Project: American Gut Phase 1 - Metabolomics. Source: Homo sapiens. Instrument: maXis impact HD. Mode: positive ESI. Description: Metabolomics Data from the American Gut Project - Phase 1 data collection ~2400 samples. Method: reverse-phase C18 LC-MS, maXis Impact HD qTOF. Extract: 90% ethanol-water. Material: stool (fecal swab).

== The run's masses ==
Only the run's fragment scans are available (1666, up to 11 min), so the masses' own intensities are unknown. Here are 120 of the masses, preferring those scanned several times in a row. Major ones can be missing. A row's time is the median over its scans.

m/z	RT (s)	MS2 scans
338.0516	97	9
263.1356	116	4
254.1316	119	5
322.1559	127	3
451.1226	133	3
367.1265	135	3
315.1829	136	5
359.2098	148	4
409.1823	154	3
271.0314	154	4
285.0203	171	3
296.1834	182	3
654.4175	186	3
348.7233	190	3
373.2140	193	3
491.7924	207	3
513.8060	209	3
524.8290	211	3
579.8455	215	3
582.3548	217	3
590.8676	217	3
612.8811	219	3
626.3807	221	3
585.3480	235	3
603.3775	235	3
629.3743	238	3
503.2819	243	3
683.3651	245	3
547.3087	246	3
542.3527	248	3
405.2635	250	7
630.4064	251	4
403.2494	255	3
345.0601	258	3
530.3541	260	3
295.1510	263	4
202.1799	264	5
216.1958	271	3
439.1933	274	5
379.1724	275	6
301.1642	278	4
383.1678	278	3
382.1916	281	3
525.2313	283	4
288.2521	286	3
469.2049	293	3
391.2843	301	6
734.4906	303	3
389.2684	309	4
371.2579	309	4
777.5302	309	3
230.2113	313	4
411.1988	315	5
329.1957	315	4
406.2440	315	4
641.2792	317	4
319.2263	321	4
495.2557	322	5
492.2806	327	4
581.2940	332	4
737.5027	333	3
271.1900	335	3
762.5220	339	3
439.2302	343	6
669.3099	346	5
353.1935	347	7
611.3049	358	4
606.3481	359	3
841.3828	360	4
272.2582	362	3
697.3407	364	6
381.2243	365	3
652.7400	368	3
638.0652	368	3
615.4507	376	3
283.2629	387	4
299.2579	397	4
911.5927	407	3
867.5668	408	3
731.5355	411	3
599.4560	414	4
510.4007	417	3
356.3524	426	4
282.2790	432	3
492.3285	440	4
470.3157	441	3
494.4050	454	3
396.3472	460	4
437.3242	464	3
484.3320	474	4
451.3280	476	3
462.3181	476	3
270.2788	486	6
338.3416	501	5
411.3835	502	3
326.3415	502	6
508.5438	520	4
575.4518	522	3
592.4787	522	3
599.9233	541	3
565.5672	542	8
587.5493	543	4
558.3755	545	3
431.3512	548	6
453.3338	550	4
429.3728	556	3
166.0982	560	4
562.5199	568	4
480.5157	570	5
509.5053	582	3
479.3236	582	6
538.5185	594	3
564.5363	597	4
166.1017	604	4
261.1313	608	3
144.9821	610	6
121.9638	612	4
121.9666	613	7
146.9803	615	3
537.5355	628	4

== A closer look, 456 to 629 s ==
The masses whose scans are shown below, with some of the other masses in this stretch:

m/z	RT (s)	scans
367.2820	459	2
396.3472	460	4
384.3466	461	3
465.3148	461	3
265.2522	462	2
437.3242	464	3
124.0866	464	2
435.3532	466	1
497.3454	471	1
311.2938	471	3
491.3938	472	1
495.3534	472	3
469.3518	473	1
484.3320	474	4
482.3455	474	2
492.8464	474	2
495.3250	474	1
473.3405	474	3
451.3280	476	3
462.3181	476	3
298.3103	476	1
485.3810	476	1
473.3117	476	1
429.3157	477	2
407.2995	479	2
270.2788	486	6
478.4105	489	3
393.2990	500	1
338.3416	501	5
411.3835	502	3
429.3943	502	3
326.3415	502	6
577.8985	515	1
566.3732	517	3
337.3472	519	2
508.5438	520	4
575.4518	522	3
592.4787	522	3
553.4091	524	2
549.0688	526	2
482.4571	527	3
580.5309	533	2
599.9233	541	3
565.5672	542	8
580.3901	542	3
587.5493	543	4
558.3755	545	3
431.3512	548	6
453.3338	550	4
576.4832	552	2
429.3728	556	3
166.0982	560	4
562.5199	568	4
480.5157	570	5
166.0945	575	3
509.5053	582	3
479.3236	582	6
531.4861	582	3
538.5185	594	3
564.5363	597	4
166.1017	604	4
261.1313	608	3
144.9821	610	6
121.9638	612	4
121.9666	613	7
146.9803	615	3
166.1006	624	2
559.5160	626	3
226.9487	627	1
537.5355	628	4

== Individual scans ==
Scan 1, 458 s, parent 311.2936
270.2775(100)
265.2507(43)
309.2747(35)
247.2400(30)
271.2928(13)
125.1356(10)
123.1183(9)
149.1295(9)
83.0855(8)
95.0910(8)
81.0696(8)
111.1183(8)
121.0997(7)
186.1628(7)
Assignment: Ion formula probably C20H39O2+. Some main peaks are unassigned, so the spectrum may be mixed.

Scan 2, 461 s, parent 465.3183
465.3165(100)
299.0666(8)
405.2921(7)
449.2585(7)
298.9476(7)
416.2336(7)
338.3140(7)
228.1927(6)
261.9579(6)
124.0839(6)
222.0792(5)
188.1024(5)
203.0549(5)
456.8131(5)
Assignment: Ion formula probably C27H45O6+. This scan alone may not settle the call.

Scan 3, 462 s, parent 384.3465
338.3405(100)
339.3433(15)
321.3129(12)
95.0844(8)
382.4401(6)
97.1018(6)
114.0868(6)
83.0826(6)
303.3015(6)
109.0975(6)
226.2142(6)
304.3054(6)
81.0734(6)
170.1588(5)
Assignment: C23H46NO3+; most likely C23H45NO3 as [M+H]+. No structure assigned. Estimated probability 0.81.

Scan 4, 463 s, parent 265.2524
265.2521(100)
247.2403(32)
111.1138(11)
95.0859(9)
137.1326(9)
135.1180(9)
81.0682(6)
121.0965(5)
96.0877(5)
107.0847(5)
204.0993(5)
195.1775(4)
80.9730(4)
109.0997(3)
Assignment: Composition C18H33O+; not identified further.

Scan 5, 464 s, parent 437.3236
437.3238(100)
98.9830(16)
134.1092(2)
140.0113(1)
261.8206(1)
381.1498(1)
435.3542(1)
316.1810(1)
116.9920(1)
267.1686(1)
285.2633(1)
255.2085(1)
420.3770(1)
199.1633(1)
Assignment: Ion formula probably C24H46NaO5+. This ion alone may not settle the call. Estimated probability 0.69.

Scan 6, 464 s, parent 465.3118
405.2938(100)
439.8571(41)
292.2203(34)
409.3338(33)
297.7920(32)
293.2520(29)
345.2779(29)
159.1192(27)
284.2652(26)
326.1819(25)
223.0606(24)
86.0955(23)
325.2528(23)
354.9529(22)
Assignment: Low-mass fragments fit 86.0955 C5H12N+. Possible markers: 86.0955 (leucine or isoleucine immonium).

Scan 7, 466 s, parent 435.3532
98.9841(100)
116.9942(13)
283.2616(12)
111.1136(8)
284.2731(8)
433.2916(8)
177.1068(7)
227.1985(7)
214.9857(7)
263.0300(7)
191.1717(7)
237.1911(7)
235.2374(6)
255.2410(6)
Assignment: Tentatively 2-amino-6-(octadecanoylamino)hexanoic acid, CCCCCCCCCCCCCCCCCC(=O)NCCCCC(N)C(=O)O or a related isomer (C24H48N2O3, [M+Na]+). This scan alone may not settle the call. Estimated probability 0.64.

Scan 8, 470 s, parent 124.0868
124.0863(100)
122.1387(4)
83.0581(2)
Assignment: Composition C6H10N3+; not identified further. This scan alone may not settle the call.

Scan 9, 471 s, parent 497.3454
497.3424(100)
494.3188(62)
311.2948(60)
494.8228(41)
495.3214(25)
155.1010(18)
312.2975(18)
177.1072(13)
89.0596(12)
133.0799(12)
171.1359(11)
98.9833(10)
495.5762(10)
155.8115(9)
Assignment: Ion formula probably C28H49O7+. This scan alone may not settle the call. Some main peaks are unassigned, so the spectrum may be mixed.

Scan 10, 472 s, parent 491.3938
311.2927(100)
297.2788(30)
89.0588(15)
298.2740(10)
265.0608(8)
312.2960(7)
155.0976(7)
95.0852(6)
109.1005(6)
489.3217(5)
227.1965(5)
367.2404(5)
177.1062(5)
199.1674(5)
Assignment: Ion formula probably C27H55O7+. Estimated probability 0.61.
Ranked candidates for C27H54O7 [M+H]+:
- 2-[2,3-bis(2-hydroxyethoxy)propoxy]ethyl octadecanoate, CCCCCCCCCCCCCCCCCC(=O)OCCOCC(COCCO)OCCO 0.15
- other 0.85

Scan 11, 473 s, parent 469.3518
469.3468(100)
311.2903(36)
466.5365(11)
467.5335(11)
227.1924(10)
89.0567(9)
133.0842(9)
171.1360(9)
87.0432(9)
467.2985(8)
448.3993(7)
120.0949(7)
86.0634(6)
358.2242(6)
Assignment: Low-mass fragments fit 87.0432 C4H7O2+.

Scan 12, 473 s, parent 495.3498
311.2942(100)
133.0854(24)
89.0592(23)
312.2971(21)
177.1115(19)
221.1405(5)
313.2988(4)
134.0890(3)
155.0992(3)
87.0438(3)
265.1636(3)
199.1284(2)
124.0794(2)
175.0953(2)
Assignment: Ion formula probably C32H47O4+. This scan alone may not settle the call. Estimated probability 0.58.

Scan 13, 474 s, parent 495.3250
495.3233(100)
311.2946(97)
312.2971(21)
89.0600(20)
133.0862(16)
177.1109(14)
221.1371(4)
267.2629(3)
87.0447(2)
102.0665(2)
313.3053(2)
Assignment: Low-mass fragments fit 89.0600 C4H9O2+. Possible markers: 89.0600 (polyethylene glycol unit).

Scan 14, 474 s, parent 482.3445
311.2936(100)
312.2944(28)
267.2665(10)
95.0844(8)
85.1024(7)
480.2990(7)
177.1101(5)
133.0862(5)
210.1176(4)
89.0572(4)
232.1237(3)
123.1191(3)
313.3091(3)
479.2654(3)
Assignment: Low-mass fragments fit 95.0844 C7H11+.

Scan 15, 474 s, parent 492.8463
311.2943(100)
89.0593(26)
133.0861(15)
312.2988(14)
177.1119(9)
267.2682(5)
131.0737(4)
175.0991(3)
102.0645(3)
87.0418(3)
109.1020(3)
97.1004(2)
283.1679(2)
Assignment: Low-mass fragments fit 89.0593 C4H9O2+. Possible markers: 89.0593 (polyethylene glycol unit).

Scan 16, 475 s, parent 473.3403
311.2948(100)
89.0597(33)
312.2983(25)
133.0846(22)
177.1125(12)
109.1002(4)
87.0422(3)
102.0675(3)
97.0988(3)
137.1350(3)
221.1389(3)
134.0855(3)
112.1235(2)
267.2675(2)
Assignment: Tentatively Phylloquinone, CC(=CCC1=C(C)C(=O)c2ccccc2C1=O)CCCC(C)CCCC(C)CCCC(C)C or a related isomer (C31H46O2, [M+Na]+). This scan alone may not settle the call. Estimated probability 0.51.

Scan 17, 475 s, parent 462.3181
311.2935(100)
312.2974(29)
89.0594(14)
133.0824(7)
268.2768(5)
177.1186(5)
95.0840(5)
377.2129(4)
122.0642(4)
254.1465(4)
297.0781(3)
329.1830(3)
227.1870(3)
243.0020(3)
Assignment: Ion formula probably C27H44NO5+. This scan alone may not settle the call. Estimated probability 0.87.

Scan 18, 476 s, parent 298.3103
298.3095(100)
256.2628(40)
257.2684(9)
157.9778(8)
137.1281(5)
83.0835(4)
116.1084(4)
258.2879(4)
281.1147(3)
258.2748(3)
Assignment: C19H40NO+; most likely C19H39NO as [M+H]+. No structure assigned. This scan alone may not settle the call. Estimated probability 0.79.

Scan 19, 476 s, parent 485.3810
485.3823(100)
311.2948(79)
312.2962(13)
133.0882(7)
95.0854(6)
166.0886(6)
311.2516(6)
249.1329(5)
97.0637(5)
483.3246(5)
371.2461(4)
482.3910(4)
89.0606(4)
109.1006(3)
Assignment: Ion formula probably C28H53O6+. This scan alone may not settle the call. Estimated probability 0.81.
Ranked candidates for C28H52O6 [M+H]+:
- C=C(C)C(=O)OCCOCCOCCOC(=O)CCCCCCCCCCCCCCCCC 0.15
- other 0.85

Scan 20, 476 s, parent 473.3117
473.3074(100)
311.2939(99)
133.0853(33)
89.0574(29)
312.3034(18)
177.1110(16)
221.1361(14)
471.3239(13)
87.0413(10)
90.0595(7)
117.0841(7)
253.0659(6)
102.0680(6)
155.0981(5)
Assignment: Ion formula probably C25H45O8+. This scan alone may not settle the call. Estimated probability 0.70.

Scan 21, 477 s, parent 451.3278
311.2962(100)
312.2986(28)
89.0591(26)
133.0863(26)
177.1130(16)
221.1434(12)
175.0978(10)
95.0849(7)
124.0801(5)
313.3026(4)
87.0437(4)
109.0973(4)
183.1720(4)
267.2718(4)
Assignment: Low-mass fragments fit 95.0849 C7H11+, 89.0591 C4H9O2+. Possible markers: 89.0591 (polyethylene glycol unit).

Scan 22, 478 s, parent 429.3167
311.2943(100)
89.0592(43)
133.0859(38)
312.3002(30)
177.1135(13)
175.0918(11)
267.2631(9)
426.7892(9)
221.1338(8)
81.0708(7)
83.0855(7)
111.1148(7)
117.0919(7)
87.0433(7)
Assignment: Low-mass fragments fit 89.0592 C4H9O2+, 87.0433 C4H7O2+, 83.0855 C6H11+. Possible markers: 89.0592 (polyethylene glycol unit).

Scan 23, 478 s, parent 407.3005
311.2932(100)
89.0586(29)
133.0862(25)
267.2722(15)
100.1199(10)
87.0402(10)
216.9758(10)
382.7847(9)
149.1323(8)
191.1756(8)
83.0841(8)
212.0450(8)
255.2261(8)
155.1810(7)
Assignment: Ion formula probably C21H43O7+. Estimated probability 0.57.
Ranked candidates for C21H42O7 [M+H]+:
- 2-(octoxymethyl)-1,4,7,10,13,16-hexaoxacyclooctadecane, CCCCCCCCOCC1COCCOCCOCCOCCOCCO1 0.07
- CCCCCCCCCOCCOCCOCCOCCOCCOC(C)=O (in silico) 0.04
- other 0.89

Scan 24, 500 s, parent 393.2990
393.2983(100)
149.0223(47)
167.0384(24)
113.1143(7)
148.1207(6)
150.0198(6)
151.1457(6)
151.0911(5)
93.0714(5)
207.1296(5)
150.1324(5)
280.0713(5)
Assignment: Ion formula probably C24H41O4+. This scan alone may not settle the call.

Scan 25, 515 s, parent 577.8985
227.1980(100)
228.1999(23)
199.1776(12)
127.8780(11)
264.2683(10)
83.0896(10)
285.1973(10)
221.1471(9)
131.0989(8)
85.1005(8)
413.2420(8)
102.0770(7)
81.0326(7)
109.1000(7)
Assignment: Low-mass fragments fit 109.1000 C8H13+, 85.1005 C6H13+.

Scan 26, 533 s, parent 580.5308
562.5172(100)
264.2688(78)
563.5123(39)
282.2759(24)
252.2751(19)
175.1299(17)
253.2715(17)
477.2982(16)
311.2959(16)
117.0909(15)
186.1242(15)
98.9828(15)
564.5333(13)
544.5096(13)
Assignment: C36H70NO4+; most likely C36H69NO4 as [M+H]+. No structure assigned.

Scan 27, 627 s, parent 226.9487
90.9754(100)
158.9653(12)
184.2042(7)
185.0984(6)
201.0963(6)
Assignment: Reads as salt cluster ion. This scan alone may not settle the call. Estimated probability 0.78.

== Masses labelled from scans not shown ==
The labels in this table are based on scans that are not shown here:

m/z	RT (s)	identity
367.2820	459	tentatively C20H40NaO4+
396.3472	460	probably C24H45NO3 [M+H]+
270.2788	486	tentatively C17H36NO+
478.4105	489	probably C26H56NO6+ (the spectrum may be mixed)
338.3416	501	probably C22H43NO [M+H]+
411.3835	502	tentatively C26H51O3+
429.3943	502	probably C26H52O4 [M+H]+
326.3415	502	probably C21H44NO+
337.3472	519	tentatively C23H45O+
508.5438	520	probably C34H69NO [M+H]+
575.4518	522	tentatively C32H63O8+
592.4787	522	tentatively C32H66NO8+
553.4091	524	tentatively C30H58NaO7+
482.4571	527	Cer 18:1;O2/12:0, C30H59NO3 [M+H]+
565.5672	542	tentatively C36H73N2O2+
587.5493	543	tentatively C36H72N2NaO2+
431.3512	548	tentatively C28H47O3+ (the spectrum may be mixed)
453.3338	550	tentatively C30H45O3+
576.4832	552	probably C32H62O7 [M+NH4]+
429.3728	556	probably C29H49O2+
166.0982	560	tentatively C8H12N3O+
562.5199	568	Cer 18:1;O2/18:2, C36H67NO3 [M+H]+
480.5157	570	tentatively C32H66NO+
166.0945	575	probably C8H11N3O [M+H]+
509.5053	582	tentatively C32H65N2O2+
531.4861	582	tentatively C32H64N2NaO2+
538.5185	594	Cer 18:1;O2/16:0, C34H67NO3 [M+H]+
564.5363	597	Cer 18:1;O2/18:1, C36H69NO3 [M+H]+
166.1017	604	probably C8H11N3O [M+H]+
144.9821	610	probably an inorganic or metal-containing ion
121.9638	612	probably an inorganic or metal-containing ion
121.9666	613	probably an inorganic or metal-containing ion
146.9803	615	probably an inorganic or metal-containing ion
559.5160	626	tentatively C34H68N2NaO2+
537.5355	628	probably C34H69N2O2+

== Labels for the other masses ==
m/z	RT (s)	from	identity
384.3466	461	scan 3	probably C23H45NO3 [M+H]+
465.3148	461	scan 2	tentatively C27H45O6+
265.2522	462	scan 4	probably C18H33O+
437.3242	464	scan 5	tentatively C24H46NaO5+
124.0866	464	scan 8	probably C6H10N3+
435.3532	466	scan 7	tentatively 2-amino-6-(octadecanoylamino)hexanoic acid or an isomer, C24H48N2O3 [M+Na]+
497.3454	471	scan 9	tentatively C28H49O7+ (the spectrum may be mixed)
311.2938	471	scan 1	tentatively C20H39O2+ (the spectrum may be mixed)
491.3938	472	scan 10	tentatively C27H55O7+
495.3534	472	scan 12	tentatively C32H47O4+, in a PEG-type series, so probably a contaminant
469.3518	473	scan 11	unknown
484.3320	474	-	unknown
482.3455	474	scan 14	unknown
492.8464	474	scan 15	unknown
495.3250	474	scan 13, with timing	probably [M+2Na-H]+ of the molecule that gives 473.3405 (tentatively Phylloquinone or an isomer), though it lies in a PEG-type series
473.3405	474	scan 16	tentatively Phylloquinone or an isomer, C31H46O2 [M+Na]+, though it lies in a PEG-type series
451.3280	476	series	probably an ethoxylated polymer, one of a series 44.026 Da apart in neutral mass
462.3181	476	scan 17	tentatively C27H44NO5+
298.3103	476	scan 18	probably C19H39NO [M+H]+
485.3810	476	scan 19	tentatively C28H53O6+
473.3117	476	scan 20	tentatively C25H45O8+
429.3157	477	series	probably an ethoxylated polymer, one of a series 44.026 Da apart in neutral mass
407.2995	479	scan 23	tentatively C21H43O7+, in a PEG-type series, so probably a contaminant
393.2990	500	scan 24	tentatively C24H41O4+
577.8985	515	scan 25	unknown
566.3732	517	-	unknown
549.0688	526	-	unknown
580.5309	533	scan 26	probably C36H69NO4 [M+H]+
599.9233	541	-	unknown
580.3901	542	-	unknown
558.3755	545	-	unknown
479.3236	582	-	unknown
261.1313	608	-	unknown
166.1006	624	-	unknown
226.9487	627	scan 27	probably a salt cluster ion

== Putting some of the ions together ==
- At 474 s, 2 masses probably come from one molecule, tentatively Phylloquinone or an isomer (C31H46O2), though it lies in a PEG-type series: 473.3405 [M+Na]+ and 495.3250 [M+2Na-H]+.